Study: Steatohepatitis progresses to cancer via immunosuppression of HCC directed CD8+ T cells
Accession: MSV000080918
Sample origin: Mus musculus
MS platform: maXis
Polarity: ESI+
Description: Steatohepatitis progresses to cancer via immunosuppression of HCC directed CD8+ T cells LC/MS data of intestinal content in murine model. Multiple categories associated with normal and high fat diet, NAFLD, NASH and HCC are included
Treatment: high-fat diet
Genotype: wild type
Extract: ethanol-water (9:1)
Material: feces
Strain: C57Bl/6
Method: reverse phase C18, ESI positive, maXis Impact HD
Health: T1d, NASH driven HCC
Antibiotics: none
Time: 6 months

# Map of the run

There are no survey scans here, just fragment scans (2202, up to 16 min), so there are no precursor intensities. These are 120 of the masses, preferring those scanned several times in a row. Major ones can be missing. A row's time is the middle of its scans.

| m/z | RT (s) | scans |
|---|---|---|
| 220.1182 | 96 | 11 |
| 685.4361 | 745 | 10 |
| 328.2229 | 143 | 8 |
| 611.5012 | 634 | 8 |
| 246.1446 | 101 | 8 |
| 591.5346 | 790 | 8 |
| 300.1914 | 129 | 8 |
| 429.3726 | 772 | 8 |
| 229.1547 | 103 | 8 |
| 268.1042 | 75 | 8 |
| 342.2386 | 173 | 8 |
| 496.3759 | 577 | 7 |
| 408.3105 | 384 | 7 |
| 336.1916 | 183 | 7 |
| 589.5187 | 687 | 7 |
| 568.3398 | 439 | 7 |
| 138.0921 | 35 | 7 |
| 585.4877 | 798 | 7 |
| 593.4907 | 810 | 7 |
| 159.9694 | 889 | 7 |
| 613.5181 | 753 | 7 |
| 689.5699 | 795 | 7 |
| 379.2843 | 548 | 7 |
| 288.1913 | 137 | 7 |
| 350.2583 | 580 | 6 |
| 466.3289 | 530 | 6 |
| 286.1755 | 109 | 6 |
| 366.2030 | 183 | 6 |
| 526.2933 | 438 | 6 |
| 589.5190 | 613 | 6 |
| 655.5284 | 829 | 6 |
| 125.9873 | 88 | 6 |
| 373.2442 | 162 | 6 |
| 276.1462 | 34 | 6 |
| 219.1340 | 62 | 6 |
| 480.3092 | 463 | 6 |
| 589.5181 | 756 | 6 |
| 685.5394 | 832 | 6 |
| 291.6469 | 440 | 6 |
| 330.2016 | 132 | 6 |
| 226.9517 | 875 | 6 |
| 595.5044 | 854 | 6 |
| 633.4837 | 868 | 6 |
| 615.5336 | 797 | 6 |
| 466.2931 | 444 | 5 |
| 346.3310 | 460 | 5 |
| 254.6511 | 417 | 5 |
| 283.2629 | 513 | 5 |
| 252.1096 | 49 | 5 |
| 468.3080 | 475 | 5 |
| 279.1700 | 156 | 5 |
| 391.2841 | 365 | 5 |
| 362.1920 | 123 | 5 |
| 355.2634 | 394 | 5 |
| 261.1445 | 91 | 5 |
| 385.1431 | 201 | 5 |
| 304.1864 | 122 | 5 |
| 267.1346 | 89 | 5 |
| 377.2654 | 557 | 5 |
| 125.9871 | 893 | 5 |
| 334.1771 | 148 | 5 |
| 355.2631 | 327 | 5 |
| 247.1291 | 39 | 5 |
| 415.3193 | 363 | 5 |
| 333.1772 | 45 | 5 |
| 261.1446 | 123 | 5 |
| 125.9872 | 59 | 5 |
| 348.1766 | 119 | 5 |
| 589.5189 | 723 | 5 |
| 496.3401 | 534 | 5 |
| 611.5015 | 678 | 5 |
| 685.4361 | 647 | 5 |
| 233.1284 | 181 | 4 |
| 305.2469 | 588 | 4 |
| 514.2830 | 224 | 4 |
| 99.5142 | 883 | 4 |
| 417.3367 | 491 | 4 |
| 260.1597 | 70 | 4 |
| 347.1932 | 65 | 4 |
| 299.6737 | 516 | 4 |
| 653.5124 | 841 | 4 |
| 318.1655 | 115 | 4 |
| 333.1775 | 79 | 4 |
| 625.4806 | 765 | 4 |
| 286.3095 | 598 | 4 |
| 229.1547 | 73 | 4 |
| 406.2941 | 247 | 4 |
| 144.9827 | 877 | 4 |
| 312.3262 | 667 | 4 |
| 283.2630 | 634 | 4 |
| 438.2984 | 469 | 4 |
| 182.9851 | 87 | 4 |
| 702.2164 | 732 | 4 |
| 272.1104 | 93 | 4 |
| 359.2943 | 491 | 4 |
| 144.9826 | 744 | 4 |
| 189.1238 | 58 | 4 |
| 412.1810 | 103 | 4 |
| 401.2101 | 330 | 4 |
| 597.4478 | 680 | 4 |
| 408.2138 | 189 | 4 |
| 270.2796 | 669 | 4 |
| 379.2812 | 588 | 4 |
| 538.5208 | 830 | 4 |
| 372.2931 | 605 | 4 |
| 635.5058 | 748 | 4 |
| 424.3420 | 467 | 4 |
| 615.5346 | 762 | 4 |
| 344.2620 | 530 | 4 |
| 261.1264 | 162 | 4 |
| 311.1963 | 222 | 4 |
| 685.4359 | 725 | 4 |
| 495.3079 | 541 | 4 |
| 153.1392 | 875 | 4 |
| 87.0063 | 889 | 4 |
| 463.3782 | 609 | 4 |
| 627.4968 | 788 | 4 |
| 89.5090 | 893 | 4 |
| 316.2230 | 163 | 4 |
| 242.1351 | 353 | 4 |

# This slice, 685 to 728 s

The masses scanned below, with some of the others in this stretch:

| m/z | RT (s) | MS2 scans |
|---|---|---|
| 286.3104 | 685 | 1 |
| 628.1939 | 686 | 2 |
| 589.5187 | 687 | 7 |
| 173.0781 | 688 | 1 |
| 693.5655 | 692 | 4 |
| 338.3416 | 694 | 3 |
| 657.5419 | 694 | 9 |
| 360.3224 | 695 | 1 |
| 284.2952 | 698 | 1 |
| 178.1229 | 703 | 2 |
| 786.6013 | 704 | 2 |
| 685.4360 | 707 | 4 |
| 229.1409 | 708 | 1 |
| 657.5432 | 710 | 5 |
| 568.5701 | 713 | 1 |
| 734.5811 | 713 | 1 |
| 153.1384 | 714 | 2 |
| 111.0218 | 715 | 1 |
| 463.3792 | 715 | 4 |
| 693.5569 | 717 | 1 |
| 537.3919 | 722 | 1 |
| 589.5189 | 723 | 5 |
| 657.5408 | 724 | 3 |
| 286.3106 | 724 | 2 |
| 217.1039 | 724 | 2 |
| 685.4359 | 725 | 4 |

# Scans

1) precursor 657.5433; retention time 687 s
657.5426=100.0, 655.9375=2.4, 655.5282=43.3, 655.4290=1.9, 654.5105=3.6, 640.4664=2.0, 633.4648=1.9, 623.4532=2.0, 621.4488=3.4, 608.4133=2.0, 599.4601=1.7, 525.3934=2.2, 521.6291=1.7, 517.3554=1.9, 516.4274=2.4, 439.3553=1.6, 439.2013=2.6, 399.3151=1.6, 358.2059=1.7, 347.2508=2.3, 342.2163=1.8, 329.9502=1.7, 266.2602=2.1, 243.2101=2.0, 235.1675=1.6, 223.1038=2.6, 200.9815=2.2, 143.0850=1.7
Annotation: Ion formula probably C40H74NaO5+. This scan alone may not settle the call.

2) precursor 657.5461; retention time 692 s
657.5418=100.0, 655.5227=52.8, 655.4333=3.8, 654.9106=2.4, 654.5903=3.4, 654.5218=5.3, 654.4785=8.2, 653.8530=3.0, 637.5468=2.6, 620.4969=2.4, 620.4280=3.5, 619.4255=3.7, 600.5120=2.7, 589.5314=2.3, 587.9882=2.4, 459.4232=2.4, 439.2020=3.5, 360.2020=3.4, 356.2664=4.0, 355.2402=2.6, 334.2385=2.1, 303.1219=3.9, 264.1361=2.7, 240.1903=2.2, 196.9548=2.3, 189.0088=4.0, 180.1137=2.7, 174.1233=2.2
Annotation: Ion formula probably C40H74NaO5+. This scan alone may not settle the call.

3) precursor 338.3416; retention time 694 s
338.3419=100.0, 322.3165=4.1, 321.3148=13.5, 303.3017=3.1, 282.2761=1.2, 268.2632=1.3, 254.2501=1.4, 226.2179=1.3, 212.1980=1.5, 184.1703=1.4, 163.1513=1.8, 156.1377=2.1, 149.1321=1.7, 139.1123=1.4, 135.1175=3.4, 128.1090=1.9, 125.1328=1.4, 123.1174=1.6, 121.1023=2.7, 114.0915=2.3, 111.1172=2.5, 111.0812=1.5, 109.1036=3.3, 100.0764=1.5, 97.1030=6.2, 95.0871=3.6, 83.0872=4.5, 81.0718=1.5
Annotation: Composition C22H44NO+; not identified further. This scan alone may not settle the call.

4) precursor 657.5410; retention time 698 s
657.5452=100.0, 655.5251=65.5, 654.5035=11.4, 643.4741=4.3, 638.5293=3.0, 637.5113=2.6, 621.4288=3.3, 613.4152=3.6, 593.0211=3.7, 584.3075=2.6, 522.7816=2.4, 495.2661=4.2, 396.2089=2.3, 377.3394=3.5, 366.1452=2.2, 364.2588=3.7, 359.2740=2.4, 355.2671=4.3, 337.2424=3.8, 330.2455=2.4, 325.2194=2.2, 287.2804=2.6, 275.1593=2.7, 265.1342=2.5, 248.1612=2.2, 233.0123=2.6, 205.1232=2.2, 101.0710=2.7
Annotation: Ion formula probably C40H74NaO5+. This scan alone may not settle the call.

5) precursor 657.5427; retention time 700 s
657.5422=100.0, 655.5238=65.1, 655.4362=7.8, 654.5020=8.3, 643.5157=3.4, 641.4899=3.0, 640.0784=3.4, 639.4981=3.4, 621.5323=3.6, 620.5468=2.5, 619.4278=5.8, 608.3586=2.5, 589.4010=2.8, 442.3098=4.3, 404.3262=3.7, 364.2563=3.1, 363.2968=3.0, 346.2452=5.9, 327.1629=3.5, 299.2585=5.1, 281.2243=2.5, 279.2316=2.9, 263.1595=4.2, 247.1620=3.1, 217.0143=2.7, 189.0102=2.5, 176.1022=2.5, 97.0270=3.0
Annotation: Ion formula probably C40H74NaO5+. This scan alone may not settle the call.

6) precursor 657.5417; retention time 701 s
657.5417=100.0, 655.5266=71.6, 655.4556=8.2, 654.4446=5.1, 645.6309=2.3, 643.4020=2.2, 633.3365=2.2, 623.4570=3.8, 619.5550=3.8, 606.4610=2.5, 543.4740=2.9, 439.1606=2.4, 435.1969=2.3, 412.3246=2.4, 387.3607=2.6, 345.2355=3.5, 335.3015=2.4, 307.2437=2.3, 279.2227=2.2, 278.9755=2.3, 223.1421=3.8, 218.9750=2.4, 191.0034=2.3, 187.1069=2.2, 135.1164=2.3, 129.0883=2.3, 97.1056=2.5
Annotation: Ion formula probably C40H74NaO5+. This scan alone may not settle the call.

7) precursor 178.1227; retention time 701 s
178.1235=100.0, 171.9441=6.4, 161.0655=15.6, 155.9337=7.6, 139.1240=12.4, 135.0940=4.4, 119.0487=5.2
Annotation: Ion formula probably C11H16NO+.

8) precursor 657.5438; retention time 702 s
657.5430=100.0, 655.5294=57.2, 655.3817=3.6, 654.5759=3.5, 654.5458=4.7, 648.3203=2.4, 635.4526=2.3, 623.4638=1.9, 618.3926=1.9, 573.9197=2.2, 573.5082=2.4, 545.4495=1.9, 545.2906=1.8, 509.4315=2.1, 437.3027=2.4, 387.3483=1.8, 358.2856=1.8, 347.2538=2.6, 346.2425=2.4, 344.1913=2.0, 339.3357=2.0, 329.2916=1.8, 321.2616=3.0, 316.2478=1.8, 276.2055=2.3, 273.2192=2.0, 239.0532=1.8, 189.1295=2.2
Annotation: Ion formula probably C40H74NaO5+. This scan alone may not settle the call.

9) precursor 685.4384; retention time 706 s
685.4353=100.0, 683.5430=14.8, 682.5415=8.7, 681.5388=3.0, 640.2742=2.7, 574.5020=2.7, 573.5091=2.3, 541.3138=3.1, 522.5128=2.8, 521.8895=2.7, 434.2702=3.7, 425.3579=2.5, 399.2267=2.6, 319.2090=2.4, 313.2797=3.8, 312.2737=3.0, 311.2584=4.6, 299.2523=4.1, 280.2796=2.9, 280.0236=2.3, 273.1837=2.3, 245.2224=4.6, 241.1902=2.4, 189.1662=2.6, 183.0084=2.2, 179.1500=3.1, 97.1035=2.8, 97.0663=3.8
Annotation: Ion formula probably C42H63NaO4P+. This ion alone may not settle the call.

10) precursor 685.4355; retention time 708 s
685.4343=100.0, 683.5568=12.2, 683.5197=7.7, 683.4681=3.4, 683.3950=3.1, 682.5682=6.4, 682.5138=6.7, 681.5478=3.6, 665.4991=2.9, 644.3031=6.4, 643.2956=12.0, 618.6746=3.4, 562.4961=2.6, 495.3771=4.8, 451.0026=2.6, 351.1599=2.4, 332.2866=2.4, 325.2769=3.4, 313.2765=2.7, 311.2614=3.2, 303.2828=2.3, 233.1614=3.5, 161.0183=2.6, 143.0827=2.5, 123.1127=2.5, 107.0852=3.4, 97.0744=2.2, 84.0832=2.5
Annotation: Ion formula probably C42H63NaO4P+. This ion alone may not settle the call.

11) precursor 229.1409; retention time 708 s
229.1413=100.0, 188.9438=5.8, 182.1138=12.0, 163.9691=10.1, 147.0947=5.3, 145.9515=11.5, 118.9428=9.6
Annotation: Ion formula probably C10H22NaO4+.

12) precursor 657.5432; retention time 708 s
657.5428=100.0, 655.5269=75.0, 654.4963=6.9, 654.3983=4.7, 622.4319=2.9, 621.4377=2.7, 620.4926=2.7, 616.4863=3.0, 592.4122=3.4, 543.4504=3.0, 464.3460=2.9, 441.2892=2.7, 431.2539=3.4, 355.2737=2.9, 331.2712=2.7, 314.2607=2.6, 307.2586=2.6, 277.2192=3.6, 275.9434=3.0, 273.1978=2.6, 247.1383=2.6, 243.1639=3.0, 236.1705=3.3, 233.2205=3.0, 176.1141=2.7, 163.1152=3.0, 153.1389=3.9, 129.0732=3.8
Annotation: Ion formula probably C40H74NaO5+. This scan alone may not settle the call.

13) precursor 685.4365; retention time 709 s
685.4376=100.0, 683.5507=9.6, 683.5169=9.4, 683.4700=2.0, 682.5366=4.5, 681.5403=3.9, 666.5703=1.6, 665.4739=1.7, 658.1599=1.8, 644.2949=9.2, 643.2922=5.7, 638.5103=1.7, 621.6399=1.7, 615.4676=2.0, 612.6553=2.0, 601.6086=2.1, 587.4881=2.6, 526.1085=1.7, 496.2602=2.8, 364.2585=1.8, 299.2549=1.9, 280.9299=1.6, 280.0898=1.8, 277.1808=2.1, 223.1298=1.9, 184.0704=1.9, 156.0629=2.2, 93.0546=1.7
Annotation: Composition C42H63NaO4P+; not identified further. This ion alone may not settle the call.

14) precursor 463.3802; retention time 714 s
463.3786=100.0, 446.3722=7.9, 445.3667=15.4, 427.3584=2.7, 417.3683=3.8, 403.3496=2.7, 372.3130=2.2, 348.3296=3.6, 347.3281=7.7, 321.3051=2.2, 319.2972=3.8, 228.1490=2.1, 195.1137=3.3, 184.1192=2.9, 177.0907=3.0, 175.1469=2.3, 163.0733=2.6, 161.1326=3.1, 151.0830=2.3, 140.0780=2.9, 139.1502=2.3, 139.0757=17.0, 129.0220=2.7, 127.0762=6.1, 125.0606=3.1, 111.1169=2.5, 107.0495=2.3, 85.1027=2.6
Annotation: By mass alone: 161.1326 C12H17+, 127.0762 C7H11O2+, 125.0606 C7H9O2+, 111.1169 C8H15+, 107.0495 C7H7O+.

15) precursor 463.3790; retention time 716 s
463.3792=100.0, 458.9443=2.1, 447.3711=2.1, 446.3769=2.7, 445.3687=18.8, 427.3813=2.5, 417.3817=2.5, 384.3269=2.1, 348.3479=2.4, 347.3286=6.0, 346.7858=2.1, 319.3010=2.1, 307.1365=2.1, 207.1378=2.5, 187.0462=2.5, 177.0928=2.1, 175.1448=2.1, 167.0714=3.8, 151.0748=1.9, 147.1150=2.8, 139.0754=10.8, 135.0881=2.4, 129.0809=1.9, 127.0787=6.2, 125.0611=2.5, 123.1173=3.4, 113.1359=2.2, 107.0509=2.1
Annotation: Ion formula probably C29H51O4+.

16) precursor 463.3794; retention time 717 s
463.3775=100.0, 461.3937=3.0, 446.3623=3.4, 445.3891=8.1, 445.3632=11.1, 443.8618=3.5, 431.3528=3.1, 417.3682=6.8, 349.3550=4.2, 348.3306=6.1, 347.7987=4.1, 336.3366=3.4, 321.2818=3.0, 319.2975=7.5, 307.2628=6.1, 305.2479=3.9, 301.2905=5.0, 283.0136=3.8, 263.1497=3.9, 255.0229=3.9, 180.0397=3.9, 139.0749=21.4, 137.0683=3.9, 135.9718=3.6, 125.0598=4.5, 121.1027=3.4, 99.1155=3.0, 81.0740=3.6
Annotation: Ion formula probably C29H51O4+. This scan alone may not settle the call.

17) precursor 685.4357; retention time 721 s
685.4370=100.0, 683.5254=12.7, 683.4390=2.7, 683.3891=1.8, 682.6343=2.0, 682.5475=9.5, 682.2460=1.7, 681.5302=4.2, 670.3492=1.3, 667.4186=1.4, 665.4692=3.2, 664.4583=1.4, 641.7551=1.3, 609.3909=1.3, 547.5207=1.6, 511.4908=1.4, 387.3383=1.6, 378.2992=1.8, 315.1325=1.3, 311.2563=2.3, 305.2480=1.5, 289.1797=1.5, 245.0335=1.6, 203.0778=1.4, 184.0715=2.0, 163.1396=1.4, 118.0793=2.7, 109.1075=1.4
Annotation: Composition C42H63NaO4P+; not identified further. This ion alone may not settle the call.

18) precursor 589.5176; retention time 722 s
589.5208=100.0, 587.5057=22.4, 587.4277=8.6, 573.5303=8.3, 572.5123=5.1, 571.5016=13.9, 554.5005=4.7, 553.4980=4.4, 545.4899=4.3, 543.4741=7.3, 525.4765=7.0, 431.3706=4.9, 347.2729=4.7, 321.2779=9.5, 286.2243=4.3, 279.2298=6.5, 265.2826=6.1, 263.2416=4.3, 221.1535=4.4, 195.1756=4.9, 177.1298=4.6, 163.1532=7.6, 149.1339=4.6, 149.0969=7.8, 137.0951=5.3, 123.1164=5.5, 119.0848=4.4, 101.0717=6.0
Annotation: Ion formula probably C38H69O4+. This scan alone may not settle the call.

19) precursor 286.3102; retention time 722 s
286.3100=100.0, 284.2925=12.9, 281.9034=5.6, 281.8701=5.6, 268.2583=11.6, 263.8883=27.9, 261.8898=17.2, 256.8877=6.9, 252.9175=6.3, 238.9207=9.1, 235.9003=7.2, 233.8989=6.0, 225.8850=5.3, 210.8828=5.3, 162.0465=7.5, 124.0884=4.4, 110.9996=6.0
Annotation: Ion formula probably C18H40NO+. This scan alone may not settle the call.

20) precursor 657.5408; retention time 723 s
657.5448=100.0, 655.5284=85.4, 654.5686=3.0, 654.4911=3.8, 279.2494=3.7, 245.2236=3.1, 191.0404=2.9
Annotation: Ion formula probably C40H74NaO5+. This scan alone may not settle the call.

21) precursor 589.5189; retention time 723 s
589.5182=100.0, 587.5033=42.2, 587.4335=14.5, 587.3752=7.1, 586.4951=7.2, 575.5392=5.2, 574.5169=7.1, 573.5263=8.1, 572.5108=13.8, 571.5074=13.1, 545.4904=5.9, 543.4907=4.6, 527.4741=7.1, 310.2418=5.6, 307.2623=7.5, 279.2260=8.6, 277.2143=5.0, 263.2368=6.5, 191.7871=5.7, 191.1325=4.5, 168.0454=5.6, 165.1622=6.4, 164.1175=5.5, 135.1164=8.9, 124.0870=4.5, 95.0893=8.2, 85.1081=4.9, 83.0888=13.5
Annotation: Ion formula probably C38H69O4+. This scan alone may not settle the call.

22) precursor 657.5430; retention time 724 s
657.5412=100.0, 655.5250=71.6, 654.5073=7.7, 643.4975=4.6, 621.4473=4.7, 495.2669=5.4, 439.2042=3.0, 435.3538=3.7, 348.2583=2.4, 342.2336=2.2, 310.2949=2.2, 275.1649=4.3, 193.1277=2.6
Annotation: Ion formula probably C40H74NaO5+. This scan alone may not settle the call.

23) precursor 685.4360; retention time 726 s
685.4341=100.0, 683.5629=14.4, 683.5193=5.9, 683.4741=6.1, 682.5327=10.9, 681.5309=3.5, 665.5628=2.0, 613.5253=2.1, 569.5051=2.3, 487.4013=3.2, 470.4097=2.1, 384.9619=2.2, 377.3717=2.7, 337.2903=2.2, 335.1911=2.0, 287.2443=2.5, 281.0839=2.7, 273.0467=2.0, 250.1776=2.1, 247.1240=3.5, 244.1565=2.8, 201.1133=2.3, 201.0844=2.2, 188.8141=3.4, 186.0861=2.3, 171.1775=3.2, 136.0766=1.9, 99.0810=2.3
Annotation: Composition C42H63NaO4P+; not identified further. This ion alone may not settle the call.

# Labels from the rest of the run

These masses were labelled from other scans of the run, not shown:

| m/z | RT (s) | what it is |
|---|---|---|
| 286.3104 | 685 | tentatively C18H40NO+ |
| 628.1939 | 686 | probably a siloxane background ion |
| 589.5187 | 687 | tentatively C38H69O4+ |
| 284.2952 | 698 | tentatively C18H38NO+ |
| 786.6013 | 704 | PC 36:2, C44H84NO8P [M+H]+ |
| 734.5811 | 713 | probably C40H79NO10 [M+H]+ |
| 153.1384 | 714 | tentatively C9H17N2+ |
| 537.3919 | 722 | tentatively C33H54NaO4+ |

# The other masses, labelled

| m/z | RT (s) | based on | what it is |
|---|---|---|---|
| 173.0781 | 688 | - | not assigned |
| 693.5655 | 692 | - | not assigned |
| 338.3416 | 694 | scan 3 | probably C22H44NO+ |
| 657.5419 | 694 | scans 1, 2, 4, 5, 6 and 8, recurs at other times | tentatively C40H74NaO5+ (perhaps background, or a peak's tail) |
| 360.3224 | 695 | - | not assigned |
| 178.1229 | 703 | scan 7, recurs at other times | tentatively C11H16NO+ (perhaps background, or a peak's tail) |
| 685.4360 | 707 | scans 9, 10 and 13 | tentatively C42H63NaO4P+ |
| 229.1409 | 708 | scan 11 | tentatively C10H22NaO4+ |
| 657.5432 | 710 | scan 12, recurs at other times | tentatively C40H74NaO5+ (perhaps background, or a peak's tail) |
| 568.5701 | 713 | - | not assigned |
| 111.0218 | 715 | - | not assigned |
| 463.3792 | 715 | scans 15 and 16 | tentatively C29H51O4+ |
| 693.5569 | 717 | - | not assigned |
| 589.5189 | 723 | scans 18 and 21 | tentatively C38H69O4+ |
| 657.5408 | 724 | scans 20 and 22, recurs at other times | tentatively C40H74NaO5+ (perhaps background, or a peak's tail) |
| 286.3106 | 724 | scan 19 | tentatively C18H40NO+ |
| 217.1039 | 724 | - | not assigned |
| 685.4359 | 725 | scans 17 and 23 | probably C42H63NaO4P+ |